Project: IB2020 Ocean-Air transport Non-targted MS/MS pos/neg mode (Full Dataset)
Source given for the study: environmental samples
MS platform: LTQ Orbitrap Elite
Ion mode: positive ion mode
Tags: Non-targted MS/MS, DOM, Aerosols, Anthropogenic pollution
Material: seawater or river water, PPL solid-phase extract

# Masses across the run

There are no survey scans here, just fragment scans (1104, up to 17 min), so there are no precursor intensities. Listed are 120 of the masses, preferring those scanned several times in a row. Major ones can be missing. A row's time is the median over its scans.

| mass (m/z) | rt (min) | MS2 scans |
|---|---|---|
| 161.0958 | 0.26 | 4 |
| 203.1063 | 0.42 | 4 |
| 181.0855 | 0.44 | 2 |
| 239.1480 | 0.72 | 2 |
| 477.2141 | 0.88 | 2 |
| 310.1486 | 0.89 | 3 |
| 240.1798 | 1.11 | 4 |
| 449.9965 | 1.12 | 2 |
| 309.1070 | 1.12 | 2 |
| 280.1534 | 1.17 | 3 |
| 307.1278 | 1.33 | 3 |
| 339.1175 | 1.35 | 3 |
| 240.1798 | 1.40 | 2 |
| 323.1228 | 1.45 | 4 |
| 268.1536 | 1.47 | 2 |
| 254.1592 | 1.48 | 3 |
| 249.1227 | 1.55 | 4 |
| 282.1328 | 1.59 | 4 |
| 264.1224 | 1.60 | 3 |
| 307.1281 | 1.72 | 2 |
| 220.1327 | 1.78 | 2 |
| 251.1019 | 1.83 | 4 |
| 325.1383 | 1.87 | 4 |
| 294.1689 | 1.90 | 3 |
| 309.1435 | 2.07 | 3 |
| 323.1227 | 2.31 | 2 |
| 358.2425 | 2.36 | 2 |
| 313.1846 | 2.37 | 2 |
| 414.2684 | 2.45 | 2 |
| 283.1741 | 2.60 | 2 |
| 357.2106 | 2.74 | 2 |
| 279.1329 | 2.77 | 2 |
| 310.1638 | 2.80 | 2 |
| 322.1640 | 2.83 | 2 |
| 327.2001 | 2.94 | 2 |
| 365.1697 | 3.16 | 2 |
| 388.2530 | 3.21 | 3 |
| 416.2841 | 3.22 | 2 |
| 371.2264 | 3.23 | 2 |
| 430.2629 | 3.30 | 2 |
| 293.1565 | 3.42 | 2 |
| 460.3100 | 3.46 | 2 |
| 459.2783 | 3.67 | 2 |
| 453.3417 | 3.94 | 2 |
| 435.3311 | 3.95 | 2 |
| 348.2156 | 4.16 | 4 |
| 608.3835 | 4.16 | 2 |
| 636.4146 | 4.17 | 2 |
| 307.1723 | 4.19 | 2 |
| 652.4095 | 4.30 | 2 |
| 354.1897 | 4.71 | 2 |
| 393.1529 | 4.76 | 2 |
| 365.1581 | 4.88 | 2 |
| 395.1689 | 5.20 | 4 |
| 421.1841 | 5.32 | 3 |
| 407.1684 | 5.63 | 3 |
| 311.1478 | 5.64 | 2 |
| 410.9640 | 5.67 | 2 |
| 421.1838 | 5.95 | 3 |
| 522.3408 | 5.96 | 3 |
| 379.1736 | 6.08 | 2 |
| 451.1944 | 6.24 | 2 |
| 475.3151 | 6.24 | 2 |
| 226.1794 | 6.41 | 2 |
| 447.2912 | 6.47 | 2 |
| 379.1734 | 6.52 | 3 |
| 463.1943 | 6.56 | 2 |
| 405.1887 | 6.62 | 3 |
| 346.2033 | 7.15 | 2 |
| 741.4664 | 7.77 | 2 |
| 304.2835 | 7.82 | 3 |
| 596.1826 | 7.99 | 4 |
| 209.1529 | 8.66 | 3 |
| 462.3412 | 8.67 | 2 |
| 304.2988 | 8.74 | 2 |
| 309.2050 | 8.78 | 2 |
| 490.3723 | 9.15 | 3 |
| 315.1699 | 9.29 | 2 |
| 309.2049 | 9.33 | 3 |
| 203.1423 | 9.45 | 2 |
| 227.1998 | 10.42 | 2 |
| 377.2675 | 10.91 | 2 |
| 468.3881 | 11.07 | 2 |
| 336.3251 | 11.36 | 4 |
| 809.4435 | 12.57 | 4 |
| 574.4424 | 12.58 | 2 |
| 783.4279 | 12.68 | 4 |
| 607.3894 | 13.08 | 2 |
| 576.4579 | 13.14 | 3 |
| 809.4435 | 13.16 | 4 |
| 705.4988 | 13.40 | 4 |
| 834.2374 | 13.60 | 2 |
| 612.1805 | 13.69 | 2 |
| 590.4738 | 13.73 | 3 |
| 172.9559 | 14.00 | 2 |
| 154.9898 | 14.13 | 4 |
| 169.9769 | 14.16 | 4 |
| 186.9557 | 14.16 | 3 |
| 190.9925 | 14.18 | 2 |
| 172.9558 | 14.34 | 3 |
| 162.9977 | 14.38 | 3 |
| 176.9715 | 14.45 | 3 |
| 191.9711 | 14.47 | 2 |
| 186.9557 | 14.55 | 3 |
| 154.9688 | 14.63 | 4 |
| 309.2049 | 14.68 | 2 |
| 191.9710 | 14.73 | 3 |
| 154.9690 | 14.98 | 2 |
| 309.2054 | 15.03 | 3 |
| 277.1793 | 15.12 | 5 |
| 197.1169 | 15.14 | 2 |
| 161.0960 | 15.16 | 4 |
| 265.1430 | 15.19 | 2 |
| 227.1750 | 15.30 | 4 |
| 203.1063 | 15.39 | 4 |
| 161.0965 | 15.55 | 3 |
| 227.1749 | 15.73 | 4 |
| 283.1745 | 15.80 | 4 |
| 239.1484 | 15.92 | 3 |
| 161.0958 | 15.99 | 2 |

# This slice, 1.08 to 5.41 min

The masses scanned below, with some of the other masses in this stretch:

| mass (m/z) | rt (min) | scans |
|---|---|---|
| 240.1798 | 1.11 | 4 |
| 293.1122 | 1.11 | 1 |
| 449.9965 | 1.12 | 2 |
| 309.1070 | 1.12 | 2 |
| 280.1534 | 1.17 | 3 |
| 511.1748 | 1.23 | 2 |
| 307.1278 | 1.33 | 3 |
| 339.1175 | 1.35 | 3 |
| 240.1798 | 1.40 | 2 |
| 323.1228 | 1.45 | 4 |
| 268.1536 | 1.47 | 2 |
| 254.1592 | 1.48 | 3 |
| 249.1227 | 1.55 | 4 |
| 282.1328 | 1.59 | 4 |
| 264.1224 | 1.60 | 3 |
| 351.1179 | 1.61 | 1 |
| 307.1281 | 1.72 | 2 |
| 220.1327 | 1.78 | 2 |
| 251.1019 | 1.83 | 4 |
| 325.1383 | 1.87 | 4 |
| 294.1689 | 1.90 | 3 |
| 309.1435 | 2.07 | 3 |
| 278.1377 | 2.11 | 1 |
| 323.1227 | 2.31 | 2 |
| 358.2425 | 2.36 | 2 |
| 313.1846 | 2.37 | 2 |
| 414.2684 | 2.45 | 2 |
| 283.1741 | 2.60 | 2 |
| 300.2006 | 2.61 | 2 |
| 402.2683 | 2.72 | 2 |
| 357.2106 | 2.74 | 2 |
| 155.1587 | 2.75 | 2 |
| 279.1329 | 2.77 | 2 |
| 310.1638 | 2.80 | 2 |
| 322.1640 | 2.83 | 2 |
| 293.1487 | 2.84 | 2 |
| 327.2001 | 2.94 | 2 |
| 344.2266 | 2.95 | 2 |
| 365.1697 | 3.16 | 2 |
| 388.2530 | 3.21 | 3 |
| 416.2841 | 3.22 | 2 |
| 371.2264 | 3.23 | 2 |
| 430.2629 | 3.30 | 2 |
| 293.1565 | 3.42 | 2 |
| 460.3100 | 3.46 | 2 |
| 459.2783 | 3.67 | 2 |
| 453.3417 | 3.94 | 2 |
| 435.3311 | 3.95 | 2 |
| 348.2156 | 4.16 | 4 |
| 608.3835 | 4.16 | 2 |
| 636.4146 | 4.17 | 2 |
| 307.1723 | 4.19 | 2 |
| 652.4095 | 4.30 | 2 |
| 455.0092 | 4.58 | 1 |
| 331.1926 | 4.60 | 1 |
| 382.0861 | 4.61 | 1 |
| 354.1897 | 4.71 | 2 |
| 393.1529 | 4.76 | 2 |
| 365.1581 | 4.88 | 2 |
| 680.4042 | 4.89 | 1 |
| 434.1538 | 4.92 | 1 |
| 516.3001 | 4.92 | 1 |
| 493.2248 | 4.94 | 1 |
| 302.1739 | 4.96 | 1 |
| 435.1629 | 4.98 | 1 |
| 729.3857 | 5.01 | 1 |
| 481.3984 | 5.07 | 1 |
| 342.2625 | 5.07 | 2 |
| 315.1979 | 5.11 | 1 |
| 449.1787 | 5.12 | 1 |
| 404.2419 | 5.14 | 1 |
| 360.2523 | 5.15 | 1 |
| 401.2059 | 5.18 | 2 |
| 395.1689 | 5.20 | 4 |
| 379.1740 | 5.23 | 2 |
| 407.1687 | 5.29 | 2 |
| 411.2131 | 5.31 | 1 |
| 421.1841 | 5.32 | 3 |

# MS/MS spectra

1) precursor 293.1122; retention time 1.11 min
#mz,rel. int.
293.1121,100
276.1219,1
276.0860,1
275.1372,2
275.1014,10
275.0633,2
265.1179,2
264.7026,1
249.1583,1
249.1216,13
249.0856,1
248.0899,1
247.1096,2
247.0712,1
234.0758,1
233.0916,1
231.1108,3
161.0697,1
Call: Composition C14H17N2O5+; not identified further. Estimated probability 0.95.
Annotated peaks: m/z 293.1121 precursor; m/z 275.1014 C14H15N2O4+ (H2O lost); m/z 249.1216 C13H17N2O3+ (CO2 lost); m/z 249.0856 C12H13N2O4+ (C2H4O lost); m/z 248.0899 C13H14NO4+ (CH3NO lost); m/z 231.1108 C13H15N2O2+ (CH2O3 lost); m/z 161.0697 C9H9N2O+

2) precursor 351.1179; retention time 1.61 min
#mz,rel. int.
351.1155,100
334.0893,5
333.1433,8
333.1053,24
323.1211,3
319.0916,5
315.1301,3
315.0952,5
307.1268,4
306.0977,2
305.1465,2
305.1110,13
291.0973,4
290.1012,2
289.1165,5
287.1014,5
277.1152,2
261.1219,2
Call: Composition C16H19N2O7+; not identified further. This ion alone may not settle the call. Estimated probability 0.92.
Annotated peaks: m/z 351.1155 precursor; m/z 334.0893 C16H16NO7+ (NH3 lost); m/z 333.1053 C16H17N2O6+ (H2O lost); m/z 323.1211 C15H19N2O6+ (CO lost); m/z 315.0952 C16H15N2O5+ (2 H2O lost); m/z 307.1268 C15H19N2O5+ (CO2 lost); m/z 305.1110 C15H17N2O5+ (CH2O2 lost); m/z 290.1012 C15H16NO5+ (CH3NO2 lost); m/z 289.1165 C15H17N2O4+ (CH2O3 lost); m/z 287.1014 C15H15N2O4+ (CH2O2 + H2O lost); m/z 261.1219 C14H17N2O3+ (C2H2O4 lost)

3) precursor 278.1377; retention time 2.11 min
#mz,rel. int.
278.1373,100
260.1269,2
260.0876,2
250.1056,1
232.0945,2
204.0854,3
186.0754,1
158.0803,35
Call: Ion formula probably C15H20NO4+. Estimated probability 0.85.
Annotated peaks: m/z 278.1373 precursor; m/z 260.1269 C15H18NO3+ (H2O lost); m/z 232.0945 C13H14NO3+ (C2H6O lost); m/z 158.0803 C7H12NO3+

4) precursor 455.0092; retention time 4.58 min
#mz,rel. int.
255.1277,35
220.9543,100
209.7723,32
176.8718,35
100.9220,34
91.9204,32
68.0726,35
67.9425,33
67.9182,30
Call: Reads as inorganic or metal-containing ion. Estimated probability 0.65.

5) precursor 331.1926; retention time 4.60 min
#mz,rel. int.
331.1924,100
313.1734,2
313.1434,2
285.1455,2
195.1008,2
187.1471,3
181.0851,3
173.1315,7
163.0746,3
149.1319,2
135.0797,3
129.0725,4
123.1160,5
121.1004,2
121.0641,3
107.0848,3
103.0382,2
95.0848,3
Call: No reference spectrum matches. Candidate ion formulas, none certain: C17H31O4S+ 0.89. If right, neutral C17H30O4S, [M+H]+. If C17H31O4S+: assigned product ions: 195.1008 C11H15O3+, 187.1471 C14H19+, 181.0851 C10H13O3+, 173.1315 C13H17+, 163.0746 C10H11O2+, 149.1319 C11H17+, 135.0797 C9H11O+, 129.0725 C7H13S+, 123.1160 C9H15+, 121.1004 C9H13+, 121.0641 C8H9O+, 107.0848 C8H11+, 103.0382 C4H7O3+, 95.0848 C7H11+.

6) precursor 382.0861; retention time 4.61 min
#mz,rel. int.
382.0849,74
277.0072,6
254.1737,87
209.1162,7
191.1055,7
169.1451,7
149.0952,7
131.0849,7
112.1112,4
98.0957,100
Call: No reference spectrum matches. No confident formula. By mass alone: 149.0952 C10H13O+, 131.0849 C10H11+, 98.0957 C6H12N+.

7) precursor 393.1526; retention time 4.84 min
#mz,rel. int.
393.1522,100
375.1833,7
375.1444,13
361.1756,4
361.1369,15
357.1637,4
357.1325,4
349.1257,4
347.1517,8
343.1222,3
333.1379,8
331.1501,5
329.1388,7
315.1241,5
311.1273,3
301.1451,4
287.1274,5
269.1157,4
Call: Ion formula probably C20H25O8+. This scan alone may not settle the call.

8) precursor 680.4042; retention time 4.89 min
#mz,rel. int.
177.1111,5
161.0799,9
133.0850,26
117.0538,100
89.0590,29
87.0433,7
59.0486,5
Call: Tentatively COC(=O)COCCOCCOCCOCCOCCOCCOCCOCCOCCOCCOCCOCCOCCO (C29H58O16, [M+NH4]+). Estimated probability 0.69. Class: Carboxylic acids and derivatives.
Ranked candidates for C29H58O16 [M+NH4]+: COC(=O)COCCOCCOCCOCCOCCOCCOCCOCCOCCOCCOCCOCCOCCO 0.69; O=C(O)CCOCCOCCOCCOCCOCCOCCOCCOCCOCCOCCOCCOCCOCCO 0.03; other 0.28
Annotated peaks: m/z 177.1111 C8H17O4+; m/z 161.0799 C7H13O4+; m/z 133.0850 C6H13O3+; m/z 117.0538 C5H9O3+; m/z 89.0590 C4H9O2+; m/z 87.0433 C4H7O2+; m/z 59.0486 C3H7O+

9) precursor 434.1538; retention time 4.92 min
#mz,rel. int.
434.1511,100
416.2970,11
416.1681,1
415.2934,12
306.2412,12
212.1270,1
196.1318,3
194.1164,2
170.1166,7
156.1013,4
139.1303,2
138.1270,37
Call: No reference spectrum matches. No confident formula. By mass alone: 170.1166 C9H16NO2+, 156.1013 C8H14NO2+, 138.1270 C9H16N+.

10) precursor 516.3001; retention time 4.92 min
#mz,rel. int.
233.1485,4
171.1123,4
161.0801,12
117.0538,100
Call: Likely formula C22H42O12 ([M+NH4]+, ion C22H46NO12+). This scan alone may not settle the call. Estimated probability 0.91.
Ranked candidates for C22H42O12 [M+NH4]+: CCOC(=O)CCOCCOCCOCCOCCOCCOCCOCCOCC(=O)OC 0.06; COC(=O)COCCOCCOCCOCCOCCOCCOCCOCCOCC(C)=O (in silico) 0.05; COC(=O)CCCOCCOCCOCCOCCOCCOCCOCCOCC(=O)OC (in silico) 0.03; other 0.86
Annotated peaks: m/z 161.0801 C7H13O4+; m/z 117.0538 C5H9O3+

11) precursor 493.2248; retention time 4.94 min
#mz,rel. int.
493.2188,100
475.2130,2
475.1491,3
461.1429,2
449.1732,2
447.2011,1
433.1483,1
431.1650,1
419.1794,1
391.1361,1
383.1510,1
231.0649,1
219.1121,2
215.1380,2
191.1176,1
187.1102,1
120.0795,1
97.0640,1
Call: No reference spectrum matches. No confident formula. Mass differences fit H2O to 475.2130. By mass alone: 120.0795 C8H10N+, 97.0640 C6H9O+. Often a marker: 120.0795 (phenylalanine immonium); isomers are possible.

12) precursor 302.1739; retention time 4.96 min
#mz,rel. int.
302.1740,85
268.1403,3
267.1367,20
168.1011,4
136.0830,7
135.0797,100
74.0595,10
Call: Tentatively 4-[2-[4-(3-amino-2-hydroxypropoxy)phenyl]propan-2-yl]phenol, CC(C)(c1ccc(O)cc1)c1ccc(OCC(O)CN)cc1 (C18H23NO3, [M+H]+). Estimated probability 0.60. Class: Benzene and substituted derivatives.
Ranked candidates: 4-[2-[4-(3-amino-2-hydroxypropoxy)phenyl]propan-2-yl]phenol, CC(C)(c1ccc(O)cc1)c1ccc(OCC(O)CN)cc1 as [M+H]+ 0.60; 4-[2-[4-(oxiran-2-ylmethoxy)phenyl]propan-2-yl]phenol, CC(C)(c1ccc(O)cc1)c1ccc(OCC2CO2)cc1 as [M+NH4]+ 0.03; other 0.37
Annotated peaks: m/z 302.1740 precursor; m/z 267.1367 C18H19O2+ (H2O + NH3 lost); m/z 135.0797 C9H11O+; m/z 74.0595 C3H8NO+

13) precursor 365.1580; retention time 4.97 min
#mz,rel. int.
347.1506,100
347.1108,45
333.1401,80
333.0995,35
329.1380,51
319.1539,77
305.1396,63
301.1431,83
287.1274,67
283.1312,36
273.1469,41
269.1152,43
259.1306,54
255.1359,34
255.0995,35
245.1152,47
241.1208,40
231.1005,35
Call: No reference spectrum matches. No confident formula.

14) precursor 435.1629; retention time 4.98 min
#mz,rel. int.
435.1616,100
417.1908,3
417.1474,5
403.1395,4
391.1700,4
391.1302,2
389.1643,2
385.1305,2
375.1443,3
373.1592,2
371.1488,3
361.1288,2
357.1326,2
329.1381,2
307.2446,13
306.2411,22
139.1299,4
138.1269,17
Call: Composition C22H27O9+; not identified further. This scan alone may not settle the call.

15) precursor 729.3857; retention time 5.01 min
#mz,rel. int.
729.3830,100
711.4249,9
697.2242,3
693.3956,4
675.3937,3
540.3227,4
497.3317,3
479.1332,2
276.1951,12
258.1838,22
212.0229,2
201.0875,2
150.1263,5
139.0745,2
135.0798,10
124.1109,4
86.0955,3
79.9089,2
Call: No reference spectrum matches. No confident formula. By mass alone: 150.1263 C10H16N+, 139.0745 C8H11O2+, 135.0798 C9H11O+, 124.1109 C8H14N+, 86.0955 C5H12N+. Often a marker: 86.0955 (leucine or isoleucine immonium); isomers are possible.

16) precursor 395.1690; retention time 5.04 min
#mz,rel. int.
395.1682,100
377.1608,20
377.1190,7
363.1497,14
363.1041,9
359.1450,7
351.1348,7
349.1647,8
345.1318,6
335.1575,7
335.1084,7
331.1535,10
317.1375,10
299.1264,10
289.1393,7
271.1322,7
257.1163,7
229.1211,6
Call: Likely formula C20H26O8 ([M+H]+, ion C20H27O8+).

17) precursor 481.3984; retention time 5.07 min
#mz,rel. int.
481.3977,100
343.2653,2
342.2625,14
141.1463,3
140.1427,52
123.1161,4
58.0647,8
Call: Likely formula C28H52N2O4 ([M+H]+, ion C28H53N2O4+). Estimated probability 0.99. Class: Fatty Acyls.
Annotated peaks: m/z 481.3977 precursor; m/z 342.2625 C19H36NO4+; m/z 140.1427 C9H18N+; m/z 123.1161 C9H15+; m/z 58.0647 C3H8N+

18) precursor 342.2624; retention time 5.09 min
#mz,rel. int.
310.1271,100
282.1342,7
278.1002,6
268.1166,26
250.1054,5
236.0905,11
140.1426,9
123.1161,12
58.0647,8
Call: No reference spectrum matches. No confident formula. By mass alone: 140.1426 C9H18N+, 123.1161 C9H15+, 58.0647 C3H8N+.

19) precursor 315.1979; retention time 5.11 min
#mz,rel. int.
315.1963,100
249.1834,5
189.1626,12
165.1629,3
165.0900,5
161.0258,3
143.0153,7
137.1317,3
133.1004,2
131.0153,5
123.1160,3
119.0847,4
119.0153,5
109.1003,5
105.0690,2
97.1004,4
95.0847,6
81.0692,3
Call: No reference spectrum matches. Candidate ion formulas, none certain: C17H31O3S+ 0.70. If C17H31O3S+: fragment formulas: 249.1834 C16H25O2+, 189.1626 C14H21+, 165.1629 C12H21+, 165.0900 C10H13O2+, 161.0258 C6H9O3S+, 143.0153 C6H7O2S+, 137.1317 C10H17+, 133.1004 C10H13+, 131.0153 C5H7O2S+, 123.1160 C9H15+, 119.0847 C9H11+, 119.0153 C4H7O2S+, 109.1003 C8H13+, 105.0690 C8H9+, 97.1004 C7H13+, 95.0847 C7H11+, 81.0692 C6H9+.

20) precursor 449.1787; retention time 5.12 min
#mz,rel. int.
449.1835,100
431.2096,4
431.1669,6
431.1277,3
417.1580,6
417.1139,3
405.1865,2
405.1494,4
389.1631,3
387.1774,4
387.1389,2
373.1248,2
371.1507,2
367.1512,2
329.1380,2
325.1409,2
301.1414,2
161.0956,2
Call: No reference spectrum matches. No confident formula. Mass differences fit H2O to 431.1669.

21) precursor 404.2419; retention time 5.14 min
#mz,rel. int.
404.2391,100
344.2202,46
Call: Ion formula probably C23H34NO5+. Estimated probability 0.68.
Annotated peaks: m/z 404.2391 precursor; m/z 344.2202 C21H30NO3+ (C2H4O2 lost)

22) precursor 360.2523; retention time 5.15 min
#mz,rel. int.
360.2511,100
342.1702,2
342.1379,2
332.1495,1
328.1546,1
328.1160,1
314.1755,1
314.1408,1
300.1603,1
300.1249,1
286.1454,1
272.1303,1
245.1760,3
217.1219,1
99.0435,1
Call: Ion formula probably C22H34NO3+.

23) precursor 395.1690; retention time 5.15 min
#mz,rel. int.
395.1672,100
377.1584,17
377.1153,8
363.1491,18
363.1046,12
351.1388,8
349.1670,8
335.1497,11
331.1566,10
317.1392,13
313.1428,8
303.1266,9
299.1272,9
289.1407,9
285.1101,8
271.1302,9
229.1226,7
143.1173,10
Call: Likely formula C20H26O8 ([M+H]+, ion C20H27O8+).

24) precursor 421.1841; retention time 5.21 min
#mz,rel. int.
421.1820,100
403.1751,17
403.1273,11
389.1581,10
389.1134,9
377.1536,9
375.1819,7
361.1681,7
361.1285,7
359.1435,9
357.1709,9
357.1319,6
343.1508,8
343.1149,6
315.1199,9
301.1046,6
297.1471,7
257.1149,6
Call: Composition C22H29O8+; not identified further.

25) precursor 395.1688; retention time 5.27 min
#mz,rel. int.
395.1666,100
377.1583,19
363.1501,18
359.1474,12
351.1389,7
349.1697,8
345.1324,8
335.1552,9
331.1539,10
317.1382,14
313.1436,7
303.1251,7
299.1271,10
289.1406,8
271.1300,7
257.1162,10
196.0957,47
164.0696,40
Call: Composition C20H27O8+; not identified further. This scan alone may not settle the call.

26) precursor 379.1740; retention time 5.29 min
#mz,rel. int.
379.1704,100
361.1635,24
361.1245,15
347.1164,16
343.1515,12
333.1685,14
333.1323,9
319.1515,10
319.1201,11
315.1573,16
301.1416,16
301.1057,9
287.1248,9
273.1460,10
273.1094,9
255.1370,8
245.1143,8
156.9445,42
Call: Likely formula C20H26O7 ([M+H]+, ion C20H27O7+).

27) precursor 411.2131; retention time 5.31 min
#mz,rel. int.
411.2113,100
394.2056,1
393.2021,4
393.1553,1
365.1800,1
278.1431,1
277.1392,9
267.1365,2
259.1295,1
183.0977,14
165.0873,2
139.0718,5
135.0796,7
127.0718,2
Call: Likely formula C21H26N6O3 ([M+H]+, ion C21H27N6O3+). Estimated probability 0.91. Class: Benzene and substituted derivatives.
Ranked candidates for C21H26N6O3 [M+H]+: CC(C)(c1ccc(O)cc1)c1ccc(OCC(O)CNc2nc(N)nc(N)n2)cc1 (in silico) 0.21; other 0.79
Annotated peaks: m/z 411.2113 precursor; m/z 393.2021 C21H25N6O2+ (H2O lost); m/z 277.1392 C12H17N6O2+; m/z 183.0977 C6H11N6O+; m/z 165.0873 C6H9N6+; m/z 135.0796 C9H11O+

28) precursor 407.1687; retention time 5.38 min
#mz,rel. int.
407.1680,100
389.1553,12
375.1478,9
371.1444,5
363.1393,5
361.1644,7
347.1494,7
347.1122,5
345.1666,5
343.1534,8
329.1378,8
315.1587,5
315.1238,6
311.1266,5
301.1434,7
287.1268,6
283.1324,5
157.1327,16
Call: Composition C21H27O8+; not identified further. This scan alone may not settle the call.

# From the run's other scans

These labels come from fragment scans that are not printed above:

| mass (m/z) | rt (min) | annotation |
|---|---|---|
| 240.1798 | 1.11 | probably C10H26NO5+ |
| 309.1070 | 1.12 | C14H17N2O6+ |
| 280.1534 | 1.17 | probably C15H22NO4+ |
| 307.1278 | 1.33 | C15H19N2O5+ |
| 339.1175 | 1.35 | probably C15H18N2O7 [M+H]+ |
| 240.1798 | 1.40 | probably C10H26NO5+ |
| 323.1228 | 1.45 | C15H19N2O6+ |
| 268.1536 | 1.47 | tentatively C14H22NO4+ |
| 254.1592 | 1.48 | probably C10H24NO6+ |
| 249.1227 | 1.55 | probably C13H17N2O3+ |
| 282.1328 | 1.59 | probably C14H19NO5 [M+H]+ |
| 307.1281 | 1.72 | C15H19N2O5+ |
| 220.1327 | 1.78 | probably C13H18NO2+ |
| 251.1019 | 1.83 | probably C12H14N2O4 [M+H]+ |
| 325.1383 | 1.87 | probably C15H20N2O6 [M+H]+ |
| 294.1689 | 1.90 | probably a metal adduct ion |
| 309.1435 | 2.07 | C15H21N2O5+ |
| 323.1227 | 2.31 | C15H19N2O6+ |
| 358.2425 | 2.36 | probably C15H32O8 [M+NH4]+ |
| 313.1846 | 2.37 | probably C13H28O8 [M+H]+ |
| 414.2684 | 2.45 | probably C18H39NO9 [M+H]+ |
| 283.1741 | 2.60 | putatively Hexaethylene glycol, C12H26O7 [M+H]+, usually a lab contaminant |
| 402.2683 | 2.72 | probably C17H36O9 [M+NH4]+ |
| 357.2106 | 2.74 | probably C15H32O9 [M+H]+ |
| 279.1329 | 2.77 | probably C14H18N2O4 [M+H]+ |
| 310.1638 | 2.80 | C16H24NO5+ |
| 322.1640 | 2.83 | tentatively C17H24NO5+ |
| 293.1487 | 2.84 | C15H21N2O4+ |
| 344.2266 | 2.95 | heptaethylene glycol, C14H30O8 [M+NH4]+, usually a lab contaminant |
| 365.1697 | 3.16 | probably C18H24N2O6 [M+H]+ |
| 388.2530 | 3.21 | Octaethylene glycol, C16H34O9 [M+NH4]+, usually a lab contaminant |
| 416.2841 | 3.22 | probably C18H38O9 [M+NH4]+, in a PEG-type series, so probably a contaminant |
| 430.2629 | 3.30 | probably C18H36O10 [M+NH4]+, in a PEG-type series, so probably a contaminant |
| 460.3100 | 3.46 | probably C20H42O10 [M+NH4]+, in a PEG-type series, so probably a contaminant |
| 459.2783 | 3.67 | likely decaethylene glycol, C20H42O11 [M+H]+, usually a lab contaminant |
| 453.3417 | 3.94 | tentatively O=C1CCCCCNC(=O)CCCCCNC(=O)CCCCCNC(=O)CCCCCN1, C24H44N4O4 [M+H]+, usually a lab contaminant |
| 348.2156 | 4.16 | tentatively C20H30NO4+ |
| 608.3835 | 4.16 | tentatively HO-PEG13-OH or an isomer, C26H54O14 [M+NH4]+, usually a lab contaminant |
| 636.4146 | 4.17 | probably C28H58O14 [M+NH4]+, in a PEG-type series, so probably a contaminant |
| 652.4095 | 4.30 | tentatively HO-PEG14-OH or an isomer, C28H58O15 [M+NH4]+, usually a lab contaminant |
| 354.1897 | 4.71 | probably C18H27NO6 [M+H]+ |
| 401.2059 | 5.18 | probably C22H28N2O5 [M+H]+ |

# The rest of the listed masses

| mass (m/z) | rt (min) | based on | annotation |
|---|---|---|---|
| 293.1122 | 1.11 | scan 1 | C14H17N2O5+ |
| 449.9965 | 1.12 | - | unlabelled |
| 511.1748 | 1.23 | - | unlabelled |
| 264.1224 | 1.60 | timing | probably [M+H-H2O]+ of the molecule that gives 282.1328 (C14H19NO5) |
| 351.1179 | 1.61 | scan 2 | probably C16H19N2O7+ |
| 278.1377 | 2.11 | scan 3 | tentatively C15H20NO4+ |
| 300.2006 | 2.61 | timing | probably [M+NH4]+ of the molecule that gives 283.1741 (putatively Hexaethylene glycol), usually a lab contaminant |
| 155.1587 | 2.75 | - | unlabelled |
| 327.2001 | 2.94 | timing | probably [M+H]+ of the molecule that gives 344.2266 (heptaethylene glycol), usually a lab contaminant |
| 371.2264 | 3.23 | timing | probably [M+H]+ of the molecule that gives 388.2530 (Octaethylene glycol), usually a lab contaminant |
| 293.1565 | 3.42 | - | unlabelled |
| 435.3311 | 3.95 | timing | probably [M+H-H2O]+ of the molecule that gives 453.3417 (tentatively O=C1CCCCCNC(=O)CCCCCNC(=O)CCCCCNC(=O)CCCCCN1), usually a lab contaminant |
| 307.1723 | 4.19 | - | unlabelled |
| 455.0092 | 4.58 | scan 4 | probably an inorganic or metal-containing ion |
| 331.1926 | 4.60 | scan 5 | unlabelled |
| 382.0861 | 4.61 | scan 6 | unlabelled |
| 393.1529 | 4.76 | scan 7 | tentatively C20H25O8+ |
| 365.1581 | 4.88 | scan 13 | unlabelled |
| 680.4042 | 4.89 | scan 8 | tentatively COC(=O)COCCOCCOCCOCCOCCOCCOCCOCCOCCOCCOCCOCCOCCO, C29H58O16 [M+NH4]+, usually a lab contaminant |
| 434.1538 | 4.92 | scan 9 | unlabelled |
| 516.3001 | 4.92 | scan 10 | probably C22H42O12 [M+NH4]+ |
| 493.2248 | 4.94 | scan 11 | unlabelled |
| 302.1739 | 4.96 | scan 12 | tentatively 4-[2-[4-(3-amino-2-hydroxypropoxy)phenyl]propan-2-yl]phenol, C18H23NO3 [M+H]+, usually a lab contaminant |
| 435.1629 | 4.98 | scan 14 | probably C22H27O9+ |
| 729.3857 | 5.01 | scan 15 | unlabelled |
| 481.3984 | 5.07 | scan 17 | probably C28H52N2O4 [M+H]+ |
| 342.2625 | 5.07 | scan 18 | unlabelled |
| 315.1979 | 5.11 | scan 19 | unlabelled |
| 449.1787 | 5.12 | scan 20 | unlabelled |
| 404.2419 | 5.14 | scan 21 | tentatively C23H34NO5+ |
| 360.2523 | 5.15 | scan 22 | tentatively C22H34NO3+ |
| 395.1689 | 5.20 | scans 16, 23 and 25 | probably C20H26O8 [M+H]+ |
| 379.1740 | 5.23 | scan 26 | probably C20H26O7 [M+H]+ |
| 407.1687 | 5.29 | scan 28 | probably C21H27O8+ |
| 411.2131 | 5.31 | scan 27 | probably C21H26N6O3 [M+H]+ |
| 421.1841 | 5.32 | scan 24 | probably C22H29O8+ |

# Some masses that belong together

- At 1.59 min, 2 masses probably come from one molecule, C14H19NO5: 282.1328 [M+H]+ and 264.1224 [M+H-H2O]+.
- At 2.60 min, 2 masses probably come from one molecule, putatively Hexaethylene glycol (C12H26O7), usually a lab contaminant: 283.1741 [M+H]+ and 300.2006 [M+NH4]+.
- At 2.95 min, 2 masses probably come from one molecule, heptaethylene glycol (C14H30O8), usually a lab contaminant: 344.2266 [M+NH4]+ and 327.2001 [M+H]+.
- At 3.21 min, 2 masses probably come from one molecule, Octaethylene glycol (C16H34O9), usually a lab contaminant: 388.2530 [M+NH4]+ and 371.2264 [M+H]+.
- At 3.94 min, 2 masses probably come from one molecule, tentatively O=C1CCCCCNC(=O)CCCCCNC(=O)CCCCCNC(=O)CCCCCN1 (C24H44N4O4), usually a lab contaminant: 453.3417 [M+H]+ and 435.3311 [M+H-H2O]+.